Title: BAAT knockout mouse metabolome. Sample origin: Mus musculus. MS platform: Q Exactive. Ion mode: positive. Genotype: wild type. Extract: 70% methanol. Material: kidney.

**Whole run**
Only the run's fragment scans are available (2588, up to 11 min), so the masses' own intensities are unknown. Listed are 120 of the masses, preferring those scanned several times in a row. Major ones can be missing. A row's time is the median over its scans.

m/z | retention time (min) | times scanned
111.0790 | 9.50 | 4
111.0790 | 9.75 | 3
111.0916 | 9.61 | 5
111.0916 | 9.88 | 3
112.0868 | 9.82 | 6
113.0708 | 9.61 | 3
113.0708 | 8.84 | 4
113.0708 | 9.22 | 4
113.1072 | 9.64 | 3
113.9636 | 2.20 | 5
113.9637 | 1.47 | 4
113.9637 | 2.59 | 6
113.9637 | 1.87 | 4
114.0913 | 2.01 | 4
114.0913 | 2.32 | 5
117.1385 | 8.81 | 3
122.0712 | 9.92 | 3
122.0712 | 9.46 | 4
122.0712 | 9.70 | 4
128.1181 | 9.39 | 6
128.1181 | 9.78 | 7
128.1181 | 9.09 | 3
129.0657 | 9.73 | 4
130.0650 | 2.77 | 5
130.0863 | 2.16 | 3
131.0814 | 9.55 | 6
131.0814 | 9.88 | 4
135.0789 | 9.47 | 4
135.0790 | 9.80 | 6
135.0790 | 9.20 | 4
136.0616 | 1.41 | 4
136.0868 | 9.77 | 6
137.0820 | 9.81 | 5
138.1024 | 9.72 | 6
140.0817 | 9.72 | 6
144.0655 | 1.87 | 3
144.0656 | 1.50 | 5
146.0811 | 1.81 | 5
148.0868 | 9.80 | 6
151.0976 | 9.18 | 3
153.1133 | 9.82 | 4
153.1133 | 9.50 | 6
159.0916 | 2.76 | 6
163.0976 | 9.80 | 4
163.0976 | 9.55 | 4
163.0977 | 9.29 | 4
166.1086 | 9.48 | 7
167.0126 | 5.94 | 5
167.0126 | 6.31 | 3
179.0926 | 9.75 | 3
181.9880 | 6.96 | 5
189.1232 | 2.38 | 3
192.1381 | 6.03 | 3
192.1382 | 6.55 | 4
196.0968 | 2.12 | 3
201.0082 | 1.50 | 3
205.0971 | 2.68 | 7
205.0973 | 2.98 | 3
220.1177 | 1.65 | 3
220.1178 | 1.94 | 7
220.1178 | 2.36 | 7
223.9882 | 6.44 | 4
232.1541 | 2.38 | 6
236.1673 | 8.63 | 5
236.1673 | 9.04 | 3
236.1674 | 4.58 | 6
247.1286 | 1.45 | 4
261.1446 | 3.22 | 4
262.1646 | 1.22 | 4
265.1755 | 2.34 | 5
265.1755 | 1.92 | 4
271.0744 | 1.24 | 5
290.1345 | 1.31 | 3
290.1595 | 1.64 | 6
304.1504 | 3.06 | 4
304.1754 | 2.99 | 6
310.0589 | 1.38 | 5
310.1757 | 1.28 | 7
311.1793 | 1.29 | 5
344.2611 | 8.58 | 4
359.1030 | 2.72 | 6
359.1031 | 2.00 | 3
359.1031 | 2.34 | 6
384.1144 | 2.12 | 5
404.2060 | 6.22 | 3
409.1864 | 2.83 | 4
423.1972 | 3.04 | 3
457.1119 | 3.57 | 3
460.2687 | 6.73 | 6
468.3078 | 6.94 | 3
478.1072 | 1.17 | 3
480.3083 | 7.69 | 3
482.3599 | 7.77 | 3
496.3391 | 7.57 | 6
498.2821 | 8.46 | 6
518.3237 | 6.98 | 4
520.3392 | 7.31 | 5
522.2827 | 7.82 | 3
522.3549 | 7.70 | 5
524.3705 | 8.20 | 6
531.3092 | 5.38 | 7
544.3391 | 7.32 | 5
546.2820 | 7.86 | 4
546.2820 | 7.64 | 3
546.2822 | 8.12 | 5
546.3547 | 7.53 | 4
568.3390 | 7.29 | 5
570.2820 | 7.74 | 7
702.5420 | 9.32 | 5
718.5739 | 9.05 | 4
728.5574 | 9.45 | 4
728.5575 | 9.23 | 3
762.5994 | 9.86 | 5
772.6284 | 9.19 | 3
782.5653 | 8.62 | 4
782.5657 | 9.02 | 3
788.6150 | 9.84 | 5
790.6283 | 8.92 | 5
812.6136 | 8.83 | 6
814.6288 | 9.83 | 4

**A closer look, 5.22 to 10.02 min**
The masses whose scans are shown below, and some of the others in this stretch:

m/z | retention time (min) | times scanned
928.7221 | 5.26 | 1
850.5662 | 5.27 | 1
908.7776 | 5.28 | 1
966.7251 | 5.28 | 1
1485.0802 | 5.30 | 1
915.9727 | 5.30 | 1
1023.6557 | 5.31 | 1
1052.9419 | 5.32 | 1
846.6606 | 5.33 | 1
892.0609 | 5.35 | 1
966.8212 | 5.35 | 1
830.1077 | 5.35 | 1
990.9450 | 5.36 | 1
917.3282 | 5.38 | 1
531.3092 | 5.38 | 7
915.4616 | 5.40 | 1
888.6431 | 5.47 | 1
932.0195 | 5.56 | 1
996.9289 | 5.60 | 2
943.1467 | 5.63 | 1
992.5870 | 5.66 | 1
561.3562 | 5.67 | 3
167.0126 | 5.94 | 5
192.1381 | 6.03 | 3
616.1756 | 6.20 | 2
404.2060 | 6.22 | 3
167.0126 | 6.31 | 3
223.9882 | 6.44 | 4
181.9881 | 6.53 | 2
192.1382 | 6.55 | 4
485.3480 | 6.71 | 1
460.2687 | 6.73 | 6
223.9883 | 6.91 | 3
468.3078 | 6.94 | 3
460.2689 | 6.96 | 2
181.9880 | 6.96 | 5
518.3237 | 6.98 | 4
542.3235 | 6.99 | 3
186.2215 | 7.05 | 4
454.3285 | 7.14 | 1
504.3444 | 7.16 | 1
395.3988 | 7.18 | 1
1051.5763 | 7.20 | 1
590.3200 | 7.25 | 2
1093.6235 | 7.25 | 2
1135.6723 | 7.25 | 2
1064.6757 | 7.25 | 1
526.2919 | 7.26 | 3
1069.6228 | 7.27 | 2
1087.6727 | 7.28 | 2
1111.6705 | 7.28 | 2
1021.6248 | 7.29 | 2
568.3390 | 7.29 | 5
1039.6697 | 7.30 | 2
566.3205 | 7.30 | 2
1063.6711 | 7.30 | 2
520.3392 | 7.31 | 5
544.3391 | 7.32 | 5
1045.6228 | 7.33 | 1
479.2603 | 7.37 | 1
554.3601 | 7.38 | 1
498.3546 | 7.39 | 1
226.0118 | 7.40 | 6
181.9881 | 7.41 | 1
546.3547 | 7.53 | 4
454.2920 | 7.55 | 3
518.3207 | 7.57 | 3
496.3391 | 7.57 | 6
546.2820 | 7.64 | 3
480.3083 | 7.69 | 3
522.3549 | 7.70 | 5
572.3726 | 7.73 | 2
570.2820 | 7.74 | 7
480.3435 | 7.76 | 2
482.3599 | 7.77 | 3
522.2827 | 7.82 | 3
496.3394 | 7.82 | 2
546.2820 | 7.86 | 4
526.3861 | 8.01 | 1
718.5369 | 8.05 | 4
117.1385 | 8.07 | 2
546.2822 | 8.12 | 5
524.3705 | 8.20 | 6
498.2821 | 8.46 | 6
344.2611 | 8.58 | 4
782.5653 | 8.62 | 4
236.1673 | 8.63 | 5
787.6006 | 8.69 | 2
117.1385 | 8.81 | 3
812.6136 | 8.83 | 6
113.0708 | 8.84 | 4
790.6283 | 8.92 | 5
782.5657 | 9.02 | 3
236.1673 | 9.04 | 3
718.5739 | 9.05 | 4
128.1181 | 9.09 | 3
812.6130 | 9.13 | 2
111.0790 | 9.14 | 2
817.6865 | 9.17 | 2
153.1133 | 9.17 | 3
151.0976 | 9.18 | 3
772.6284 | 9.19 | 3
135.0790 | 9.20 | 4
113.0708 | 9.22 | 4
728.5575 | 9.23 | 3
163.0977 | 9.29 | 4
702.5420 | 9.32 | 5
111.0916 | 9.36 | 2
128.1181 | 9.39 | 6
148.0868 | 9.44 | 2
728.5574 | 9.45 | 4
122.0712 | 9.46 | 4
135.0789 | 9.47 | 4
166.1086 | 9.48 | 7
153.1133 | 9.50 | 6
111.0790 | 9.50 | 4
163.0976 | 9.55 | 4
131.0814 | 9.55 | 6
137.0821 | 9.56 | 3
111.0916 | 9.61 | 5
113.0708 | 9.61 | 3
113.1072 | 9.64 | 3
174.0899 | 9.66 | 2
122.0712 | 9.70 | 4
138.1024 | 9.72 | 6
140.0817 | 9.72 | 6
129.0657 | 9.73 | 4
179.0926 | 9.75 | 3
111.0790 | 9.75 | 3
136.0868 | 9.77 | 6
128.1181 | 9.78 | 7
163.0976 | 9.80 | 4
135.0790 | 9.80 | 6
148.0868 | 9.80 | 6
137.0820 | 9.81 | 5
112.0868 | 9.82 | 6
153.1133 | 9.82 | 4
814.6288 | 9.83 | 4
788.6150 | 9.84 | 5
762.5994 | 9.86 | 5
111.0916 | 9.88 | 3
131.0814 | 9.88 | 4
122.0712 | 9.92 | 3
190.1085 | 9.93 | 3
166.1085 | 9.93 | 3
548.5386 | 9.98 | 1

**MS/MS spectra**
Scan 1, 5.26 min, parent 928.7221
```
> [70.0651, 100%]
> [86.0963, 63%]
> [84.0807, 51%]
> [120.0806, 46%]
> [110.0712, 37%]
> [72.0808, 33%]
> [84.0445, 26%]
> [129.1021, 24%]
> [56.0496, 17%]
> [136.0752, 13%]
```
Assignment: By mass alone: 136.0752 C8H10NO+, 129.1021 C6H13N2O+, 120.0806 C8H10N+, 110.0712 C5H8N3+, 86.0963 C5H12N+, 84.0807 C5H10N+, 84.0445 C4H6NO+, 72.0808 C4H10N+, 70.0651 C4H8N+, 56.0496 C3H6N+. Often a marker: 120.0806 (phenylalanine immonium), 110.0712 (histidine immonium), 86.0963 (leucine or isoleucine immonium); isomers are possible.

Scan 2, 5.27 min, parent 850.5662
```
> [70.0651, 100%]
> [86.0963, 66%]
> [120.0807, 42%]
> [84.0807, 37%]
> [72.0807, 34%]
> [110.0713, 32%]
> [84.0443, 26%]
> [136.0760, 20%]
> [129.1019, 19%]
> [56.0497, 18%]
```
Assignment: By mass alone: 136.0760 C8H10NO+, 129.1019 C6H13N2O+, 120.0807 C8H10N+, 110.0713 C5H8N3+, 86.0963 C5H12N+, 84.0807 C5H10N+, 84.0443 C4H6NO+, 72.0807 C4H10N+, 70.0651 C4H8N+, 56.0497 C3H6N+. Often a marker: 136.0760 (tyrosine immonium), 120.0807 (phenylalanine immonium), 110.0713 (histidine immonium); isomers are possible.

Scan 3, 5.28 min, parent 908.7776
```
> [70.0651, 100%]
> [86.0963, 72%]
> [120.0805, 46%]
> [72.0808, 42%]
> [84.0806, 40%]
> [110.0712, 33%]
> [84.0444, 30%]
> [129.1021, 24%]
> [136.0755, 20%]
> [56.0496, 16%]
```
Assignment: By mass alone: 136.0755 C8H10NO+, 129.1021 C6H13N2O+, 120.0805 C8H10N+, 110.0712 C5H8N3+, 86.0963 C5H12N+, 84.0806 C5H10N+, 84.0444 C4H6NO+, 72.0808 C4H10N+, 70.0651 C4H8N+, 56.0496 C3H6N+. Often a marker: 136.0755 (tyrosine immonium), 120.0805 (phenylalanine immonium), 110.0712 (histidine immonium); isomers are possible.

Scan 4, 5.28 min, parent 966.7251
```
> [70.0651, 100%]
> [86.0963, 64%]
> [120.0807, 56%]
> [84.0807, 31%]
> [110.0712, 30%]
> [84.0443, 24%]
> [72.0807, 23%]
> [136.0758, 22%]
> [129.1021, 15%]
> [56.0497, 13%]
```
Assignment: By mass alone: 136.0758 C8H10NO+, 129.1021 C6H13N2O+, 120.0807 C8H10N+, 110.0712 C5H8N3+, 86.0963 C5H12N+, 84.0807 C5H10N+, 84.0443 C4H6NO+, 72.0807 C4H10N+, 70.0651 C4H8N+, 56.0497 C3H6N+. Often a marker: 136.0758 (tyrosine immonium), 120.0807 (phenylalanine immonium), 110.0712 (histidine immonium); isomers are possible.

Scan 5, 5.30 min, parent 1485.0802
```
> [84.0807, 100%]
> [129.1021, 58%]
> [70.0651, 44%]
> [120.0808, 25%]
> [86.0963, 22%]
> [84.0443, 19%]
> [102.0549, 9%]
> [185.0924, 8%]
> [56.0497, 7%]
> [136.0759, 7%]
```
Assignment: By mass alone: 136.0759 C8H10NO+, 129.1021 C6H13N2O+, 120.0808 C8H10N+, 102.0549 C4H8NO2+, 86.0963 C5H12N+, 84.0807 C5H10N+, 84.0443 C4H6NO+, 70.0651 C4H8N+, 56.0497 C3H6N+. Often a marker: 120.0808 (phenylalanine immonium), 86.0963 (leucine or isoleucine immonium), 84.0807 (lysine or pipecolate immonium); isomers are possible.

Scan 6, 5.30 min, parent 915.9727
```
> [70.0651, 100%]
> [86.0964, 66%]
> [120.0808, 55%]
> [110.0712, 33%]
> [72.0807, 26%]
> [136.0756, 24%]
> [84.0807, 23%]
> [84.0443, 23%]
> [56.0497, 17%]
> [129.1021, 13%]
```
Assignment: By mass alone: 136.0756 C8H10NO+, 129.1021 C6H13N2O+, 120.0808 C8H10N+, 110.0712 C5H8N3+, 86.0964 C5H12N+, 84.0807 C5H10N+, 84.0443 C4H6NO+, 72.0807 C4H10N+, 70.0651 C4H8N+, 56.0497 C3H6N+. Often a marker: 136.0756 (tyrosine immonium), 120.0808 (phenylalanine immonium), 110.0712 (histidine immonium); isomers are possible.

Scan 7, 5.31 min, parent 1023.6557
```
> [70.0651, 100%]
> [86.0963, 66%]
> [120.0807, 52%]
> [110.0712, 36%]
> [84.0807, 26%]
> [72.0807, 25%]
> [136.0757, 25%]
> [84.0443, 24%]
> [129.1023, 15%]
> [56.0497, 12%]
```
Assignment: By mass alone: 136.0757 C8H10NO+, 129.1023 C6H13N2O+, 120.0807 C8H10N+, 110.0712 C5H8N3+, 86.0963 C5H12N+, 84.0807 C5H10N+, 84.0443 C4H6NO+, 72.0807 C4H10N+, 70.0651 C4H8N+, 56.0497 C3H6N+. Often a marker: 136.0757 (tyrosine immonium), 120.0807 (phenylalanine immonium), 110.0712 (histidine immonium); isomers are possible.

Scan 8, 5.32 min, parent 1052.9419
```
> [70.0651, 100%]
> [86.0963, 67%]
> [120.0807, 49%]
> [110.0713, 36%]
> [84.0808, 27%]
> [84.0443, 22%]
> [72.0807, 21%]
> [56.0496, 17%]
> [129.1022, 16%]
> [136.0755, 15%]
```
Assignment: By mass alone: 136.0755 C8H10NO+, 129.1022 C6H13N2O+, 120.0807 C8H10N+, 110.0713 C5H8N3+, 86.0963 C5H12N+, 84.0808 C5H10N+, 84.0443 C4H6NO+, 72.0807 C4H10N+, 70.0651 C4H8N+, 56.0496 C3H6N+. Often a marker: 136.0755 (tyrosine immonium), 120.0807 (phenylalanine immonium), 110.0713 (histidine immonium); isomers are possible.

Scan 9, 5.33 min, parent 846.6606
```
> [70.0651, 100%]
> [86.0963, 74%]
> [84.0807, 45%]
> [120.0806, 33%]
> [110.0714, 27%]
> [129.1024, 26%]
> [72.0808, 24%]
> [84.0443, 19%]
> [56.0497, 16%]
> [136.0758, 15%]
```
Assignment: By mass alone: 136.0758 C8H10NO+, 129.1024 C6H13N2O+, 120.0806 C8H10N+, 110.0714 C5H8N3+, 86.0963 C5H12N+, 84.0807 C5H10N+, 84.0443 C4H6NO+, 72.0808 C4H10N+, 70.0651 C4H8N+, 56.0497 C3H6N+. Often a marker: 120.0806 (phenylalanine immonium), 110.0714 (histidine immonium), 86.0963 (leucine or isoleucine immonium); isomers are possible.

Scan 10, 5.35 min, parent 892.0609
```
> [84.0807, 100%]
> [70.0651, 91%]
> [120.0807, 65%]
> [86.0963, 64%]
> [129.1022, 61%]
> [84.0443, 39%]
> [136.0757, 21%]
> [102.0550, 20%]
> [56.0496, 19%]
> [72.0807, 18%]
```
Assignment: By mass alone: 136.0757 C8H10NO+, 129.1022 C6H13N2O+, 120.0807 C8H10N+, 102.0550 C4H8NO2+, 86.0963 C5H12N+, 84.0807 C5H10N+, 84.0443 C4H6NO+, 72.0807 C4H10N+, 70.0651 C4H8N+, 56.0496 C3H6N+. Often a marker: 136.0757 (tyrosine immonium), 120.0807 (phenylalanine immonium), 86.0963 (leucine or isoleucine immonium); isomers are possible.

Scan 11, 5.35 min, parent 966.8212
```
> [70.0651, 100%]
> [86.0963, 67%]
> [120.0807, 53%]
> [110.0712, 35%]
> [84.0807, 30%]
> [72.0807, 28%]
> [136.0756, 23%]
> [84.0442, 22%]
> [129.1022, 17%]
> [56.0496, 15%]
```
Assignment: By mass alone: 136.0756 C8H10NO+, 129.1022 C6H13N2O+, 120.0807 C8H10N+, 110.0712 C5H8N3+, 86.0963 C5H12N+, 84.0807 C5H10N+, 84.0442 C4H6NO+, 72.0807 C4H10N+, 70.0651 C4H8N+, 56.0496 C3H6N+. Often a marker: 136.0756 (tyrosine immonium), 120.0807 (phenylalanine immonium), 110.0712 (histidine immonium); isomers are possible.

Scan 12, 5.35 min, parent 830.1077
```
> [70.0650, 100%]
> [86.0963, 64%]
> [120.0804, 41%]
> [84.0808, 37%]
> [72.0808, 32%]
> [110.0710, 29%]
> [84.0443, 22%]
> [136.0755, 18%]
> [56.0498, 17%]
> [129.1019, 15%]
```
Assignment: By mass alone: 136.0755 C8H10NO+, 129.1019 C6H13N2O+, 120.0804 C8H10N+, 110.0710 C5H8N3+, 86.0963 C5H12N+, 84.0808 C5H10N+, 84.0443 C4H6NO+, 72.0808 C4H10N+, 70.0650 C4H8N+, 56.0498 C3H6N+. Often a marker: 136.0755 (tyrosine immonium), 120.0804 (phenylalanine immonium), 110.0710 (histidine immonium); isomers are possible.

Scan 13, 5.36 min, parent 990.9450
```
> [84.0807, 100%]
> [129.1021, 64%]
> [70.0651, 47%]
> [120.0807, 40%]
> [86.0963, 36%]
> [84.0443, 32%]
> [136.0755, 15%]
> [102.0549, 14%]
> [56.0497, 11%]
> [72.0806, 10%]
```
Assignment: By mass alone: 136.0755 C8H10NO+, 129.1021 C6H13N2O+, 120.0807 C8H10N+, 102.0549 C4H8NO2+, 86.0963 C5H12N+, 84.0807 C5H10N+, 84.0443 C4H6NO+, 72.0806 C4H10N+, 70.0651 C4H8N+, 56.0497 C3H6N+. Often a marker: 120.0807 (phenylalanine immonium), 86.0963 (leucine or isoleucine immonium), 84.0807 (lysine or pipecolate immonium); isomers are possible.

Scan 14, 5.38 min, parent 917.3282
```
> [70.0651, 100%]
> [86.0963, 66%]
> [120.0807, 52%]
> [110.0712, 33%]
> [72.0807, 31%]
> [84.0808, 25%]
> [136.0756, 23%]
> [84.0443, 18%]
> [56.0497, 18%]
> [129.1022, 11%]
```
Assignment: By mass alone: 136.0756 C8H10NO+, 129.1022 C6H13N2O+, 120.0807 C8H10N+, 110.0712 C5H8N3+, 86.0963 C5H12N+, 84.0808 C5H10N+, 84.0443 C4H6NO+, 72.0807 C4H10N+, 70.0651 C4H8N+, 56.0497 C3H6N+. Often a marker: 136.0756 (tyrosine immonium), 120.0807 (phenylalanine immonium), 110.0712 (histidine immonium); isomers are possible.

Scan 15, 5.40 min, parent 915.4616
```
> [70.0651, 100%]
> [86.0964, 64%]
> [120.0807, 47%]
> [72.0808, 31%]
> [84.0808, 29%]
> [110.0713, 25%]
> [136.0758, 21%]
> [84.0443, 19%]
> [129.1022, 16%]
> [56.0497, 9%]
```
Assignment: By mass alone: 136.0758 C8H10NO+, 129.1022 C6H13N2O+, 120.0807 C8H10N+, 110.0713 C5H8N3+, 86.0964 C5H12N+, 84.0808 C5H10N+, 84.0443 C4H6NO+, 72.0808 C4H10N+, 70.0651 C4H8N+, 56.0497 C3H6N+. Often a marker: 136.0758 (tyrosine immonium), 120.0807 (phenylalanine immonium), 110.0713 (histidine immonium); isomers are possible.

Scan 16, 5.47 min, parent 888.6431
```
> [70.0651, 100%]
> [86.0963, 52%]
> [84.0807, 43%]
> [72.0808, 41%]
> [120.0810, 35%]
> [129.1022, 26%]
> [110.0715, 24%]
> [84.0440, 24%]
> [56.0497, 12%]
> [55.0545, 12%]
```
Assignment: By mass alone: 129.1022 C6H13N2O+, 120.0810 C8H10N+, 110.0715 C5H8N3+, 86.0963 C5H12N+, 84.0807 C5H10N+, 84.0440 C4H6NO+, 72.0808 C4H10N+, 70.0651 C4H8N+, 56.0497 C3H6N+, 55.0545 C4H7+. Often a marker: 120.0810 (phenylalanine immonium), 110.0715 (histidine immonium), 86.0963 (leucine or isoleucine immonium); isomers are possible.

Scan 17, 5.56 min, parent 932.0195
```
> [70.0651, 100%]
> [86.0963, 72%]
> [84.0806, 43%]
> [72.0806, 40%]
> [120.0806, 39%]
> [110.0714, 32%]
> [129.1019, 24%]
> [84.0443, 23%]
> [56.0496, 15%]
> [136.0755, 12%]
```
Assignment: By mass alone: 136.0755 C8H10NO+, 129.1019 C6H13N2O+, 120.0806 C8H10N+, 110.0714 C5H8N3+, 86.0963 C5H12N+, 84.0806 C5H10N+, 84.0443 C4H6NO+, 72.0806 C4H10N+, 70.0651 C4H8N+, 56.0496 C3H6N+. Often a marker: 120.0806 (phenylalanine immonium), 110.0714 (histidine immonium), 86.0963 (leucine or isoleucine immonium); isomers are possible.

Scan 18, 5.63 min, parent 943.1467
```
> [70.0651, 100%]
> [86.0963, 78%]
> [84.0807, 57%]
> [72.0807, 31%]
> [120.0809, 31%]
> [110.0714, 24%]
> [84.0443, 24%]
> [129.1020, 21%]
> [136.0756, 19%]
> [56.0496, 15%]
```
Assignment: By mass alone: 136.0756 C8H10NO+, 129.1020 C6H13N2O+, 120.0809 C8H10N+, 110.0714 C5H8N3+, 86.0963 C5H12N+, 84.0807 C5H10N+, 84.0443 C4H6NO+, 72.0807 C4H10N+, 70.0651 C4H8N+, 56.0496 C3H6N+. Often a marker: 136.0756 (tyrosine immonium), 120.0809 (phenylalanine immonium), 110.0714 (histidine immonium); isomers are possible.

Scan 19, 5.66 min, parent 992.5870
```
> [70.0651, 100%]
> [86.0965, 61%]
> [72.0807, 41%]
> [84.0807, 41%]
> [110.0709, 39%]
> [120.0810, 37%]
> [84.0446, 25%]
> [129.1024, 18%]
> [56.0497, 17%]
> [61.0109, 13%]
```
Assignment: By mass alone: 129.1024 C6H13N2O+, 120.0810 C8H10N+, 110.0709 C5H8N3+, 86.0965 C5H12N+, 84.0807 C5H10N+, 84.0446 C4H6NO+, 72.0807 C4H10N+, 70.0651 C4H8N+, 56.0497 C3H6N+. Often a marker: 120.0810 (phenylalanine immonium), 110.0709 (histidine immonium), 86.0965 (leucine or isoleucine immonium); isomers are possible.

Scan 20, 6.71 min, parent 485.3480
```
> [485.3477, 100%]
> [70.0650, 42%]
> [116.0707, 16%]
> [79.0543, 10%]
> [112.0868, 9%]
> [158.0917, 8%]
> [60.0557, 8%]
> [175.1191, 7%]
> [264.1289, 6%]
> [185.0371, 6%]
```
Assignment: The ion is C28H45N4O3+. Estimated probability 1.00.
Fragment ions: 70.0650 C4H8N+; 79.0543 C6H7+; 112.0868 C5H10N3+; 116.0707 C5H10NO2+; 158.0917 C6H12N3O2+; 175.1191 C6H15N4O2+; 485.3477 precursor

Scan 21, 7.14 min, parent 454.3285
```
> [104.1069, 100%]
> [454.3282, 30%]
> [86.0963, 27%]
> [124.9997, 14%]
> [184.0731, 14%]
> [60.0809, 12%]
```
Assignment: Likely the lipid LPC O-14:0 (C22H48NO6P, [M+H]+). Estimated probability 0.81.
Fragment ions: 60.0809 C3H10N+; 86.0963 C5H12N+; 104.1069 C5H14NO+; 124.9997 C2H6O4P+; 184.0731 C5H15NO4P+; 454.3282 precursor

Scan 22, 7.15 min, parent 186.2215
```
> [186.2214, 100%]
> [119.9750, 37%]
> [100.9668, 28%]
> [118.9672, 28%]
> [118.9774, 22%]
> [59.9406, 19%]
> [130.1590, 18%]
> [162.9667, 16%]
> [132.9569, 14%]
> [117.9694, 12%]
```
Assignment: The ion is C12H28N+. Much of the strong signal is not assigned to this ion.

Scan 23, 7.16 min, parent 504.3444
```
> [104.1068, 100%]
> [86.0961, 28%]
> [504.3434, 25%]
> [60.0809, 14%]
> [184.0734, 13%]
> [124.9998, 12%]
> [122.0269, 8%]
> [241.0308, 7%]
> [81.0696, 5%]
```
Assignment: Likely formula C26H50NO6P ([M+H]+, ion C26H51NO6P+). Estimated probability 0.89.
Fragment ions: 60.0809 C3H10N+; 81.0696 C6H9+; 86.0961 C5H12N+; 104.1068 C5H14NO+; 124.9998 C2H6O4P+; 184.0734 C5H15NO4P+; 504.3434 precursor

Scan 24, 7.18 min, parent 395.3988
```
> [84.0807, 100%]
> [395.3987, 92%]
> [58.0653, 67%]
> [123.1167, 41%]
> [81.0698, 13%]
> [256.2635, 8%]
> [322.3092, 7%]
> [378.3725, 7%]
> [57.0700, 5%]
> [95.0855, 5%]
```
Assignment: Likely N-(2,2,6,6-tetramethylpiperidin-4-yl)hexadecanamide, CCCCCCCCCCCCCCCC(=O)NC1CC(C)(C)NC(C)(C)C1 or a close isomer (C25H50N2O, [M+H]+). Estimated probability 0.71.
Fragment ions: 57.0700 C4H9+; 58.0653 C3H8N+; 81.0698 C6H9+; 84.0807 C5H10N+; 95.0855 C7H11+; 123.1167 C9H15+; 256.2635 C16H34NO+; 322.3092 C21H40NO+; 378.3725 C25H48NO+; 395.3987 precursor

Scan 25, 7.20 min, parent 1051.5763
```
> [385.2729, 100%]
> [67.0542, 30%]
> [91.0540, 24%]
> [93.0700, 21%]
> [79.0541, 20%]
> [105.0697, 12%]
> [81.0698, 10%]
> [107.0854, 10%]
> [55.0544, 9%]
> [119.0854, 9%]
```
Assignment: Best ion formula, uncertain: C54H89N2O14P2+. Estimated probability 0.89. Class: Glycerophospholipids.
Fragment ions: 55.0544 C4H7+; 67.0542 C5H7+; 79.0541 C6H7+; 81.0698 C6H9+; 91.0540 C7H7+; 93.0700 C7H9+; 105.0697 C8H9+; 107.0854 C8H11+; 119.0854 C9H11+

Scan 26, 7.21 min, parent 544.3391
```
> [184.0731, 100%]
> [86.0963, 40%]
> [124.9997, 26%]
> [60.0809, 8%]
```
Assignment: lysophosphatidylcholine; LPC 20:4; C28H50NO7P; [M+H]+.
Fragment ions: 60.0809 C3H10N+; 86.0963 C5H12N+; 124.9997 C2H6O4P+; 184.0731 C5H15NO4P+

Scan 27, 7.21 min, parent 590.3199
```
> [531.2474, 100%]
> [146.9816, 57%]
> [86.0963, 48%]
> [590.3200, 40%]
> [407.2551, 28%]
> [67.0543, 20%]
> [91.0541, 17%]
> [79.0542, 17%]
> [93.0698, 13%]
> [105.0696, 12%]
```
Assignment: Tentatively the lipid LPC 22:6 (C30H50NO7P, [M+Na]+). Estimated probability 0.59.
Fragment ions: 67.0543 C5H7+; 79.0542 C6H7+; 86.0963 C5H12N+; 91.0541 C7H7+; 93.0698 C7H9+; 105.0696 C8H9+; 146.9816 C2H5NaO4P+; 531.2474 C27H41NaO7P+; 590.3200 precursor

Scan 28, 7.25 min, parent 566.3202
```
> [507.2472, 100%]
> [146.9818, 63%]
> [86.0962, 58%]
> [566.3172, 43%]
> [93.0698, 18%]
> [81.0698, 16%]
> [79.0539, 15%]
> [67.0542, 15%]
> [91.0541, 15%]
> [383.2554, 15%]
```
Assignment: Comes out with scan 26, and together they fit one molecule, C28H50NO7P, as [M+H]+ there and [M+Na]+ here. The ion is then C28H50NNaO7P+.
Fragment ions: 67.0542 C5H7+; 79.0539 C6H7+; 81.0698 C6H9+; 86.0962 C5H12N+; 91.0541 C7H7+; 93.0698 C7H9+; 146.9818 C2H5NaO4P+; 507.2472 C25H41NaO7P+; 566.3172 precursor

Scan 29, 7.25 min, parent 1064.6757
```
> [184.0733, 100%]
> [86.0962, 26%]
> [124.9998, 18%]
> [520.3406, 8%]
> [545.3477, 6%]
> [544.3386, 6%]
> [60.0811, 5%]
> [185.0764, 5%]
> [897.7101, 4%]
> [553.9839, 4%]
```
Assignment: By mass alone: 86.0962 C5H12N+, 60.0811 C3H10N+.

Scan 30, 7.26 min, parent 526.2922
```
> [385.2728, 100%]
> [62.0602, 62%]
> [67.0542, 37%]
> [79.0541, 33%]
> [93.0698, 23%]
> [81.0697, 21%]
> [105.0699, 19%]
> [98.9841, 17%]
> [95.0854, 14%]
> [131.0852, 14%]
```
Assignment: LPE 22:6, C27H44NO7P, [M+H]+; lysophosphatidylethanolamine by its class-specific fragments.
Fragment ions: 62.0602 C2H8NO+; 67.0542 C5H7+; 79.0541 C6H7+; 81.0697 C6H9+; 93.0698 C7H9+; 95.0854 C7H11+; 98.9841 H4O4P+; 105.0699 C8H9+; 131.0852 C10H11+; 385.2728 C25H37O3+

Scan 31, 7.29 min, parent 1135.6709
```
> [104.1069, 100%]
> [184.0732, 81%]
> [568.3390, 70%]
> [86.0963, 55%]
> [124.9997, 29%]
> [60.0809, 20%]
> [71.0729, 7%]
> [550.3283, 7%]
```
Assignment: Elutes with scan 27, and together they fit one molecule, C30H50NO7P, as [M+Na]+ there and [2M+H]+ here. That would make the ion C60H101N2O14P2+.
Fragment ions: 60.0809 C3H10N+; 86.0963 C5H12N+; 104.1069 C5H14NO+; 124.9997 C2H6O4P+; 184.0732 C5H15NO4P+

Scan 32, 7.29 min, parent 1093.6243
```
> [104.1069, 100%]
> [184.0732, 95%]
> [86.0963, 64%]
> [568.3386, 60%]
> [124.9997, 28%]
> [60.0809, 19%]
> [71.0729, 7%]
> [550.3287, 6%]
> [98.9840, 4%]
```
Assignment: By mass alone: 104.1069 C5H14NO+, 86.0963 C5H12N+, 60.0809 C3H10N+. Often a marker: 104.1069 (choline); isomers are possible.

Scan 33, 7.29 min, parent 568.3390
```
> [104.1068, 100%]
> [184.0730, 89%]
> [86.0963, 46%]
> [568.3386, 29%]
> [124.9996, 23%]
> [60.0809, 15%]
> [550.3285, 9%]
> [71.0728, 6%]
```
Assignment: Elutes with scan 27, and together they fit one molecule, C30H50NO7P, as [M+Na]+ there and [M+H]+ here. Lipid: LPC 22:6 (C30H50NO7P, [M+H]+).
Fragment ions: 60.0809 C3H10N+; 86.0963 C5H12N+; 104.1068 C5H14NO+; 124.9996 C2H6O4P+; 184.0730 C5H15NO4P+; 550.3285 C30H49NO6P+; 568.3386 precursor

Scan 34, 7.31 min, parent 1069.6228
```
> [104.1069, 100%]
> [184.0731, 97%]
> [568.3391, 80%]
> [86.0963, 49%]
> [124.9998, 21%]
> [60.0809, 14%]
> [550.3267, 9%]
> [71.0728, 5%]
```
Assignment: By mass alone: 104.1069 C5H14NO+, 86.0963 C5H12N+, 60.0809 C3H10N+. Often a marker: 104.1069 (choline); isomers are possible.

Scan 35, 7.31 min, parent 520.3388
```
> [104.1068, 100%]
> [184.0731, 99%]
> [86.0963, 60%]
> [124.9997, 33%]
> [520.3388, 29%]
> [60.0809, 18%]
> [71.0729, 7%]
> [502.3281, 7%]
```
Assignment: Level 3: LPC 18:2 | C26H50NO7P | [M+H]+. Double-bond position and branching are not determined.
Fragment ions: 60.0809 C3H10N+; 86.0963 C5H12N+; 104.1068 C5H14NO+; 124.9997 C2H6O4P+; 184.0731 C5H15NO4P+; 502.3281 C26H49NO6P+; 520.3388 precursor

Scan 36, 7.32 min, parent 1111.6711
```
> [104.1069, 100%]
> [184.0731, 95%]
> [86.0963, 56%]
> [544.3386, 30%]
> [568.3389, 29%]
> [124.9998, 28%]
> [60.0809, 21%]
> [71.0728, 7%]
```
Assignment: By mass alone: 104.1069 C5H14NO+, 86.0963 C5H12N+, 60.0809 C3H10N+. Often a marker: 104.1069 (choline); isomers are possible.

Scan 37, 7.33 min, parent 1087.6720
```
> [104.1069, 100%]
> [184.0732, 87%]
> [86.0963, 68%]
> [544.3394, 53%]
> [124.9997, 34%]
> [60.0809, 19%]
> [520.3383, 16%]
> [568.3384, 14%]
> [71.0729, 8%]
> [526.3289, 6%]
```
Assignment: Comes out with scan 26, and together they fit one molecule, C28H50NO7P, as [M+H]+ there and [2M+H]+ here. That would make the ion C56H101N2O14P2+.
Fragment ions: 60.0809 C3H10N+; 86.0963 C5H12N+; 104.1069 C5H14NO+; 124.9997 C2H6O4P+; 184.0732 C5H15NO4P+

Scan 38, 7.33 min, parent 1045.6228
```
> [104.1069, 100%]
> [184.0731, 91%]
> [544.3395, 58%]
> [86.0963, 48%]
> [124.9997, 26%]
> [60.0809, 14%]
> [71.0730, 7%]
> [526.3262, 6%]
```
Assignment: By mass alone: 104.1069 C5H14NO+, 86.0963 C5H12N+, 60.0809 C3H10N+. Often a marker: 104.1069 (choline); isomers are possible.

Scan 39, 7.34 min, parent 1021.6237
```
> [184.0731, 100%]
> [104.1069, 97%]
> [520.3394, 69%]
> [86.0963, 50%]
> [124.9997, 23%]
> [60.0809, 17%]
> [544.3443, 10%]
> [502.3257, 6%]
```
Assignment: By mass alone: 104.1069 C5H14NO+, 86.0963 C5H12N+, 60.0809 C3H10N+. Often a marker: 104.1069 (choline); isomers are possible.

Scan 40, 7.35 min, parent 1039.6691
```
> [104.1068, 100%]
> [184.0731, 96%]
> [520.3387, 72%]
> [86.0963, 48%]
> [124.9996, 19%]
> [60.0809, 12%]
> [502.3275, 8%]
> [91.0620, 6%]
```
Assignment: Elutes with scan 35, and the two masses fit one molecule, C26H50NO7P, as [M+H]+ there and [2M+H]+ here. So this ion is probably C52H101N2O14P2+.
Fragment ions: 60.0809 C3H10N+; 86.0963 C5H12N+; 104.1068 C5H14NO+; 124.9996 C2H6O4P+; 184.0731 C5H15NO4P+; 502.3275 C26H49NO6P+

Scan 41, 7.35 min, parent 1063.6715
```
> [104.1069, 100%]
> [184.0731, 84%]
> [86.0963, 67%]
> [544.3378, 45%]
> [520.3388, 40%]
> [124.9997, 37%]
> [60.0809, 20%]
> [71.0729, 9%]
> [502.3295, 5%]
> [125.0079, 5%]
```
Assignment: Tentatively the lipid LPC 19:3 (C27H50NO7P, [2M+H]+). Another ion of the same compound would help confirm this. Estimated probability 0.61.
Fragment ions: 60.0809 C3H10N+; 86.0963 C5H12N+; 104.1069 C5H14NO+; 124.9997 C2H6O4P+; 184.0731 C5H15NO4P+

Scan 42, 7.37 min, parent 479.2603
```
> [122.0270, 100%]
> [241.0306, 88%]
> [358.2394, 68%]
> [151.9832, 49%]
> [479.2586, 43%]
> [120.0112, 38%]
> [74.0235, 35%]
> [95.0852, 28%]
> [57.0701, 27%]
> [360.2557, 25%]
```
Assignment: Likely CCCCCCCCCCCCCCCC(=O)NC(CSSCC(N)C(=O)O)C(=O)O or a close isomer (C22H42N2O5S2, [M+H]+). Estimated probability 0.74.
Fragment ions: 57.0701 C4H9+; 74.0235 C2H4NO2+; 95.0852 C7H11+; 120.0112 C3H6NO2S+; 122.0270 C3H8NO2S+; 151.9832 C3H6NO2S2+; 358.2394 C19H36NO3S+; 360.2557 C19H38NO3S+; 479.2586 precursor

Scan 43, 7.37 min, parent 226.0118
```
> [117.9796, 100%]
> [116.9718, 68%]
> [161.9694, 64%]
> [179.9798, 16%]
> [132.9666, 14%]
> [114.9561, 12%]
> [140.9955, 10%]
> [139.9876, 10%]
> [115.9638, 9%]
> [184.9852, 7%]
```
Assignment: Likely inorganic or metal-containing ion. Estimated probability 0.80.

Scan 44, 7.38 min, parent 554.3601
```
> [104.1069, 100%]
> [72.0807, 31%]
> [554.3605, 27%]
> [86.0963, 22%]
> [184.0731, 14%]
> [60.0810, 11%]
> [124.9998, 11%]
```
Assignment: Best ion formula, uncertain: C30H53NO6P+. Estimated probability 0.79.
Fragment ions: 60.0810 C3H10N+; 72.0807 C4H10N+; 86.0963 C5H12N+; 104.1069 C5H14NO+; 124.9998 C2H6O4P+; 184.0731 C5H15NO4P+; 554.3605 precursor

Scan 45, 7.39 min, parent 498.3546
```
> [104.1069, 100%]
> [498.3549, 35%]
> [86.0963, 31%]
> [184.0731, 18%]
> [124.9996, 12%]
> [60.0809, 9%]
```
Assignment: Likely formula C24H52NO7P ([M+H]+, ion C24H53NO7P+). Estimated probability 0.98.
Fragment ions: 60.0809 C3H10N+; 86.0963 C5H12N+; 104.1069 C5H14NO+; 124.9996 C2H6O4P+; 184.0731 C5H15NO4P+; 498.3549 precursor

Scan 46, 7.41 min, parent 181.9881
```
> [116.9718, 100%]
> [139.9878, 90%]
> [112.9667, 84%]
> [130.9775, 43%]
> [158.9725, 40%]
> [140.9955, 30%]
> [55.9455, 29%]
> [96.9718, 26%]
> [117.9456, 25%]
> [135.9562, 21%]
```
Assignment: Likely inorganic or metal-containing ion. Estimated probability 0.80.

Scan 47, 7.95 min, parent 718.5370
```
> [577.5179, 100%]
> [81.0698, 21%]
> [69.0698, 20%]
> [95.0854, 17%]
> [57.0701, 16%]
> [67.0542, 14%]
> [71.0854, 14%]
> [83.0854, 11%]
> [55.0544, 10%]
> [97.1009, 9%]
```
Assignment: Level 3: PE 34:1 | C39H76NO8P | [M+H]+.
Fragment ions: 55.0544 C4H7+; 57.0701 C4H9+; 67.0542 C5H7+; 69.0698 C5H9+; 71.0854 C5H11+; 81.0698 C6H9+; 83.0854 C6H11+; 95.0854 C7H11+; 97.1009 C7H13+; 577.5179 C37H69O4+

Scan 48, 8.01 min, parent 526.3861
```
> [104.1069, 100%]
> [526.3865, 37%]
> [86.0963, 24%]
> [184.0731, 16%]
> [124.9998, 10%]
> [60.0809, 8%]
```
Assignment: The ion is C26H57NO7P+. Estimated probability 1.00.
Fragment ions: 60.0809 C3H10N+; 86.0963 C5H12N+; 104.1069 C5H14NO+; 124.9998 C2H6O4P+; 184.0731 C5H15NO4P+; 526.3865 precursor

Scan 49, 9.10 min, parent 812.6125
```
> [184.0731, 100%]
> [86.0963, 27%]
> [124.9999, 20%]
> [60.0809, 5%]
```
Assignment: [M+H]+ of PC 38:3, C46H86NO8P. Estimated probability 0.97.
Fragment ions: 60.0809 C3H10N+; 86.0963 C5H12N+; 124.9999 C2H6O4P+; 184.0731 C5H15NO4P+

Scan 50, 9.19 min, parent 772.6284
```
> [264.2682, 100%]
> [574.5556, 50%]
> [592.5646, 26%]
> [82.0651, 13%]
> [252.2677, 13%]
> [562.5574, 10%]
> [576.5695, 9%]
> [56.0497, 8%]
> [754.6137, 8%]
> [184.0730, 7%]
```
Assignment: Likely formula C44H85NO9 ([M+H]+, ion C44H86NO9+). Estimated probability 0.97.
Fragment ions: 56.0497 C3H6N+; 82.0651 C5H8N+; 252.2677 C17H34N+; 264.2682 C18H34N+; 574.5556 C38H72NO2+; 576.5695 C38H74NO2+; 592.5646 C38H74NO3+

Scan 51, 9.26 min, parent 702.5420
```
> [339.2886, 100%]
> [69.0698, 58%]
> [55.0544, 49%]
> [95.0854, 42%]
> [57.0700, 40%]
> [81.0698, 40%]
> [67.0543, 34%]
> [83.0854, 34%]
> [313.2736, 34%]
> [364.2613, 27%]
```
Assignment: The ion is C39H77NO7P+. Estimated probability 0.99.
Fragment ions: 55.0544 C4H7+; 57.0700 C4H9+; 67.0543 C5H7+; 69.0698 C5H9+; 81.0698 C6H9+; 83.0854 C6H11+; 95.0854 C7H11+; 313.2736 C19H37O3+; 339.2886 C21H39O3+; 364.2613 C18H39NO4P+

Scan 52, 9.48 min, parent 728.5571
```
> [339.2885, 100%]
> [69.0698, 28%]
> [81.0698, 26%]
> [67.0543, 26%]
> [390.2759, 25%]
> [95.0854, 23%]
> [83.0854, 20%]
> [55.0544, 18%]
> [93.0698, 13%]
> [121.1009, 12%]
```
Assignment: Likely formula C41H78NO7P ([M+H]+, ion C41H79NO7P+). Estimated probability 0.82.
Fragment ions: 55.0544 C4H7+; 67.0543 C5H7+; 69.0698 C5H9+; 81.0698 C6H9+; 83.0854 C6H11+; 93.0698 C7H9+; 95.0854 C7H11+; 121.1009 C9H13+; 339.2885 C21H39O3+; 390.2759 C20H41NO4P+

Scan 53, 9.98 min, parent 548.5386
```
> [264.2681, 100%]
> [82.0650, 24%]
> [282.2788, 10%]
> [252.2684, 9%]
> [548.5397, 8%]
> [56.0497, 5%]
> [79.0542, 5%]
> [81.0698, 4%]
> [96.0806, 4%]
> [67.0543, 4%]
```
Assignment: Lipid: Cer 18:1;O2/18:0 (C36H71NO3, [M+H-H2O]+).
Fragment ions: 56.0497 C3H6N+; 67.0543 C5H7+; 79.0542 C6H7+; 81.0698 C6H9+; 82.0650 C5H8N+; 96.0806 C6H10N+; 252.2684 C17H34N+; 264.2681 C18H34N+; 282.2788 C18H36NO+; 548.5397 precursor

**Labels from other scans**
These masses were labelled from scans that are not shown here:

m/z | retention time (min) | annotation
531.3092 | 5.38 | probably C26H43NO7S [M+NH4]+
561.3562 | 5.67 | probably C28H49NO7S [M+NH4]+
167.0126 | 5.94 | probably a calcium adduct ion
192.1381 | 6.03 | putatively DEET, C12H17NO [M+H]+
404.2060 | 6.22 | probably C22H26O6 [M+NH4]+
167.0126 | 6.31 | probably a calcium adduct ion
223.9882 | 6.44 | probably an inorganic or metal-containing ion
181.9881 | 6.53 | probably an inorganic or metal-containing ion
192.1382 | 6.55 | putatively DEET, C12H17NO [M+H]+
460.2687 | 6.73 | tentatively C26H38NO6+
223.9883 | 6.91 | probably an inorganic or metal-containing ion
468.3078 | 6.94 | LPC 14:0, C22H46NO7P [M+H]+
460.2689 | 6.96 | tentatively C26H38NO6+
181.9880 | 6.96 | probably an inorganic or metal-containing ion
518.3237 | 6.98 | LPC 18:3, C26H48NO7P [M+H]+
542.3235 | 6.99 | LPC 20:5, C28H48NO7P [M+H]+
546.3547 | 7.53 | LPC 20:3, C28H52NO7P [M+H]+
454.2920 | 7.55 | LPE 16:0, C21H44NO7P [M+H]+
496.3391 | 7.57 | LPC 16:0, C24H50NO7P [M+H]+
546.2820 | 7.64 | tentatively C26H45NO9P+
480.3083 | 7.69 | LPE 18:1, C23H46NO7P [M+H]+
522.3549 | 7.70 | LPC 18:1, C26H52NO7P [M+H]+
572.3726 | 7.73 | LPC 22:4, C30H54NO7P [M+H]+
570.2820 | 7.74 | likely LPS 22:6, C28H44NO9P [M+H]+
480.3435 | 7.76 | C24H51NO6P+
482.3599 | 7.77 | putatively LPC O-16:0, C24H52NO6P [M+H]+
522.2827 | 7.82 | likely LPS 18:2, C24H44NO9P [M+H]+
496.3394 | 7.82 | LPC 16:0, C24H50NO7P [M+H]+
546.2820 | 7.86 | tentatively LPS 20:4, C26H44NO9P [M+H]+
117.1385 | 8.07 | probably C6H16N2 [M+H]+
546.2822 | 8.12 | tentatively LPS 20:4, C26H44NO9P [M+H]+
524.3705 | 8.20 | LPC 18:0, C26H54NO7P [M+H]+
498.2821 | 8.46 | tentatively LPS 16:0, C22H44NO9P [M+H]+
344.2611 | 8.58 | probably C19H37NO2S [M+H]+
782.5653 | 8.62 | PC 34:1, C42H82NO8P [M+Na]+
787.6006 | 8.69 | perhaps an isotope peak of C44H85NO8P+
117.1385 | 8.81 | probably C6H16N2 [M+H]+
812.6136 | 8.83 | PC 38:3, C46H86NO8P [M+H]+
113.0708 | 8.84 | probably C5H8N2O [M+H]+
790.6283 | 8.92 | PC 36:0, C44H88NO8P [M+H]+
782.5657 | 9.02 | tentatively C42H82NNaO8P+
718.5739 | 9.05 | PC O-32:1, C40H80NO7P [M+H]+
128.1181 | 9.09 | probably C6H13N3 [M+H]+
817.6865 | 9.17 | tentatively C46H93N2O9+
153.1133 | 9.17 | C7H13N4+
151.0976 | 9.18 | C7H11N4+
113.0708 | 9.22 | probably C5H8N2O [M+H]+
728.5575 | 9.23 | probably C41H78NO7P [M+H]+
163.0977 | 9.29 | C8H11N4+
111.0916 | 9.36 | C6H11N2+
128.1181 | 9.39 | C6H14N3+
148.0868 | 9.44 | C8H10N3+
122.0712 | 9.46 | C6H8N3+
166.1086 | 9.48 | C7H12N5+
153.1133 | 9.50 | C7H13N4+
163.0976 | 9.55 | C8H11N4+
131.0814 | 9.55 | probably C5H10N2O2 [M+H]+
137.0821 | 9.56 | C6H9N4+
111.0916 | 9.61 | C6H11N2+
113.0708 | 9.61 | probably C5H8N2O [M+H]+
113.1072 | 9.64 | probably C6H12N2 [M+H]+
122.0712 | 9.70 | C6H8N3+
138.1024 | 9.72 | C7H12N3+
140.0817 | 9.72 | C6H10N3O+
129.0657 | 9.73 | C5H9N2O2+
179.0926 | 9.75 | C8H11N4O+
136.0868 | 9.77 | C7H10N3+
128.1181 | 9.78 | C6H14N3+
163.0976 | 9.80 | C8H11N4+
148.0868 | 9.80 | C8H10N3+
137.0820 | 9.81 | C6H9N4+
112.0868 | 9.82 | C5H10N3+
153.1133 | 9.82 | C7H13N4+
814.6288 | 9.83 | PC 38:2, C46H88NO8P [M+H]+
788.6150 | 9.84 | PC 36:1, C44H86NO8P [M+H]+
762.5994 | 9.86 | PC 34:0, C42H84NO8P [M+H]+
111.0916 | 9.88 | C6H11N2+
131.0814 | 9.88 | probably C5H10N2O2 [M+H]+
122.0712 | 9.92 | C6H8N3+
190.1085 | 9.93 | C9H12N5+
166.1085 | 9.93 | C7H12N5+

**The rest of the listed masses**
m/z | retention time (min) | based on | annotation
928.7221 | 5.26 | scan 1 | unlabelled
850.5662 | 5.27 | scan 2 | unlabelled
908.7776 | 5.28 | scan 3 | unlabelled
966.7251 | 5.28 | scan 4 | unlabelled
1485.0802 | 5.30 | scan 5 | unlabelled
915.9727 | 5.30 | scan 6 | unlabelled
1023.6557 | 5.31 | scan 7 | unlabelled
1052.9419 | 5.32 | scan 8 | unlabelled
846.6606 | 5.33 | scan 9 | unlabelled
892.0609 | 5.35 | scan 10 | unlabelled
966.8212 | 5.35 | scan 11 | unlabelled
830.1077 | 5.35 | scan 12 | unlabelled
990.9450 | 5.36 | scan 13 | unlabelled
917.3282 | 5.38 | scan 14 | unlabelled
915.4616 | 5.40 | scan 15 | unlabelled
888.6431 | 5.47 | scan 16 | unlabelled
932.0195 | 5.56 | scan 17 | unlabelled
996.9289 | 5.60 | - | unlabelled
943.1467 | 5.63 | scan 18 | unlabelled
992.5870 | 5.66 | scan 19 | unlabelled
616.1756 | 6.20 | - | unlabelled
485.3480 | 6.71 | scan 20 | C28H45N4O3+
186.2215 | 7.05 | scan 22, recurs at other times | probably C12H28N+ (the spectrum may be mixed) (perhaps background, or a peak's tail)
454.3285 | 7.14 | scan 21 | likely LPC O-14:0, C22H48NO6P [M+H]+
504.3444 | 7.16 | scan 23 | probably C26H50NO6P [M+H]+
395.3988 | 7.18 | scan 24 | likely N-(2,2,6,6-tetramethylpiperidin-4-yl)hexadecanamide or an isomer, C25H50N2O [M+H]+, usually a lab contaminant
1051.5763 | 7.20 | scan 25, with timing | probably [2M+H]+ of the molecule that gives 526.2919 (LPE 22:6)
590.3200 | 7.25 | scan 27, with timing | probably [M+Na]+ of the molecule that gives 568.3390 (LPC 22:6)
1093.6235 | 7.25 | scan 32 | unlabelled
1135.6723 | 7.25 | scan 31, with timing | probably [2M+H]+ of the molecule that gives 568.3390 (LPC 22:6)
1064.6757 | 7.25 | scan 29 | unlabelled
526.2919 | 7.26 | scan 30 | LPE 22:6, C27H44NO7P [M+H]+
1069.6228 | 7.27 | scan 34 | unlabelled
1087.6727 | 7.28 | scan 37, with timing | probably [2M+H]+ of the molecule that gives 544.3391 (LPC 20:4)
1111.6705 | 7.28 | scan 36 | unlabelled
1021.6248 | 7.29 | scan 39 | unlabelled
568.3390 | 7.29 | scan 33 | LPC 22:6, C30H50NO7P [M+H]+
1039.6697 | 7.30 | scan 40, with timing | probably [2M+H]+ of the molecule that gives 520.3392 (LPC 18:2)
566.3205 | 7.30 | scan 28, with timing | probably [M+Na]+ of the molecule that gives 544.3391 (LPC 20:4)
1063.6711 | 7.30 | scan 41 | tentatively LPC 19:3, C27H50NO7P [2M+H]+
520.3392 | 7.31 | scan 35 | LPC 18:2, C26H50NO7P [M+H]+
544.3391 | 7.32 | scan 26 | LPC 20:4, C28H50NO7P [M+H]+
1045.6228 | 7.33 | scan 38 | unlabelled
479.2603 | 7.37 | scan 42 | likely CCCCCCCCCCCCCCCC(=O)NC(CSSCC(N)C(=O)O)C(=O)O or an isomer, C22H42N2O5S2 [M+H]+
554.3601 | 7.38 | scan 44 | tentatively C30H53NO6P+
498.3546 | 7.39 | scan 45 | probably C24H52NO7P [M+H]+
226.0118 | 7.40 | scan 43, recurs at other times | probably an inorganic or metal-containing ion (perhaps background, or a peak's tail)
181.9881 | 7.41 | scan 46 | probably an inorganic or metal-containing ion
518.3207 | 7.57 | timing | probably [M+Na]+ of the molecule that gives 496.3391 (LPC 16:0)
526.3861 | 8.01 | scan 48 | C26H57NO7P+
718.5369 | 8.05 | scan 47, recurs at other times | PE 34:1, C39H76NO8P [M+H]+ (perhaps background, or a peak's tail)
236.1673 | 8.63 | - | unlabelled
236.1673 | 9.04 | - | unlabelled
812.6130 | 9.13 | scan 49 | PC 38:3, C46H86NO8P [M+H]+
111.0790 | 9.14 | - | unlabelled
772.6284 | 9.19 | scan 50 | probably C44H85NO9 [M+H]+
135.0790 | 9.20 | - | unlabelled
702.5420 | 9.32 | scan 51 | C39H77NO7P+
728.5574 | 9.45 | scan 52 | probably C41H78NO7P [M+H]+
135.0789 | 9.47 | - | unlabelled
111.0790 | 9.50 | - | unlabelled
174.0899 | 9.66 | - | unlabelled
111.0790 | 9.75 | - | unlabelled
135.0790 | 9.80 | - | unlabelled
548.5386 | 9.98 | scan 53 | Cer 18:1;O2/18:0, C36H71NO3 [M+H-H2O]+

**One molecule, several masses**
- At 7.26 min, 2 masses probably come from one molecule, LPE 22:6 (C27H44NO7P): 526.2919 [M+H]+ and 1051.5763 [2M+H]+.
- At 7.29 min, 3 masses probably come from one molecule, LPC 22:6 (C30H50NO7P): 568.3390 [M+H]+, 590.3200 [M+Na]+ and 1135.6723 [2M+H]+.
- At 7.31 min, 2 masses probably come from one molecule, LPC 18:2 (C26H50NO7P): 520.3392 [M+H]+ and 1039.6697 [2M+H]+.
- At 7.32 min, 3 masses probably come from one molecule, LPC 20:4 (C28H50NO7P): 544.3391 [M+H]+, 566.3205 [M+Na]+ and 1087.6727 [2M+H]+.
- At 7.57 min, 2 masses probably come from one molecule, LPC 16:0 (C24H50NO7P): 496.3391 [M+H]+ and 518.3207 [M+Na]+.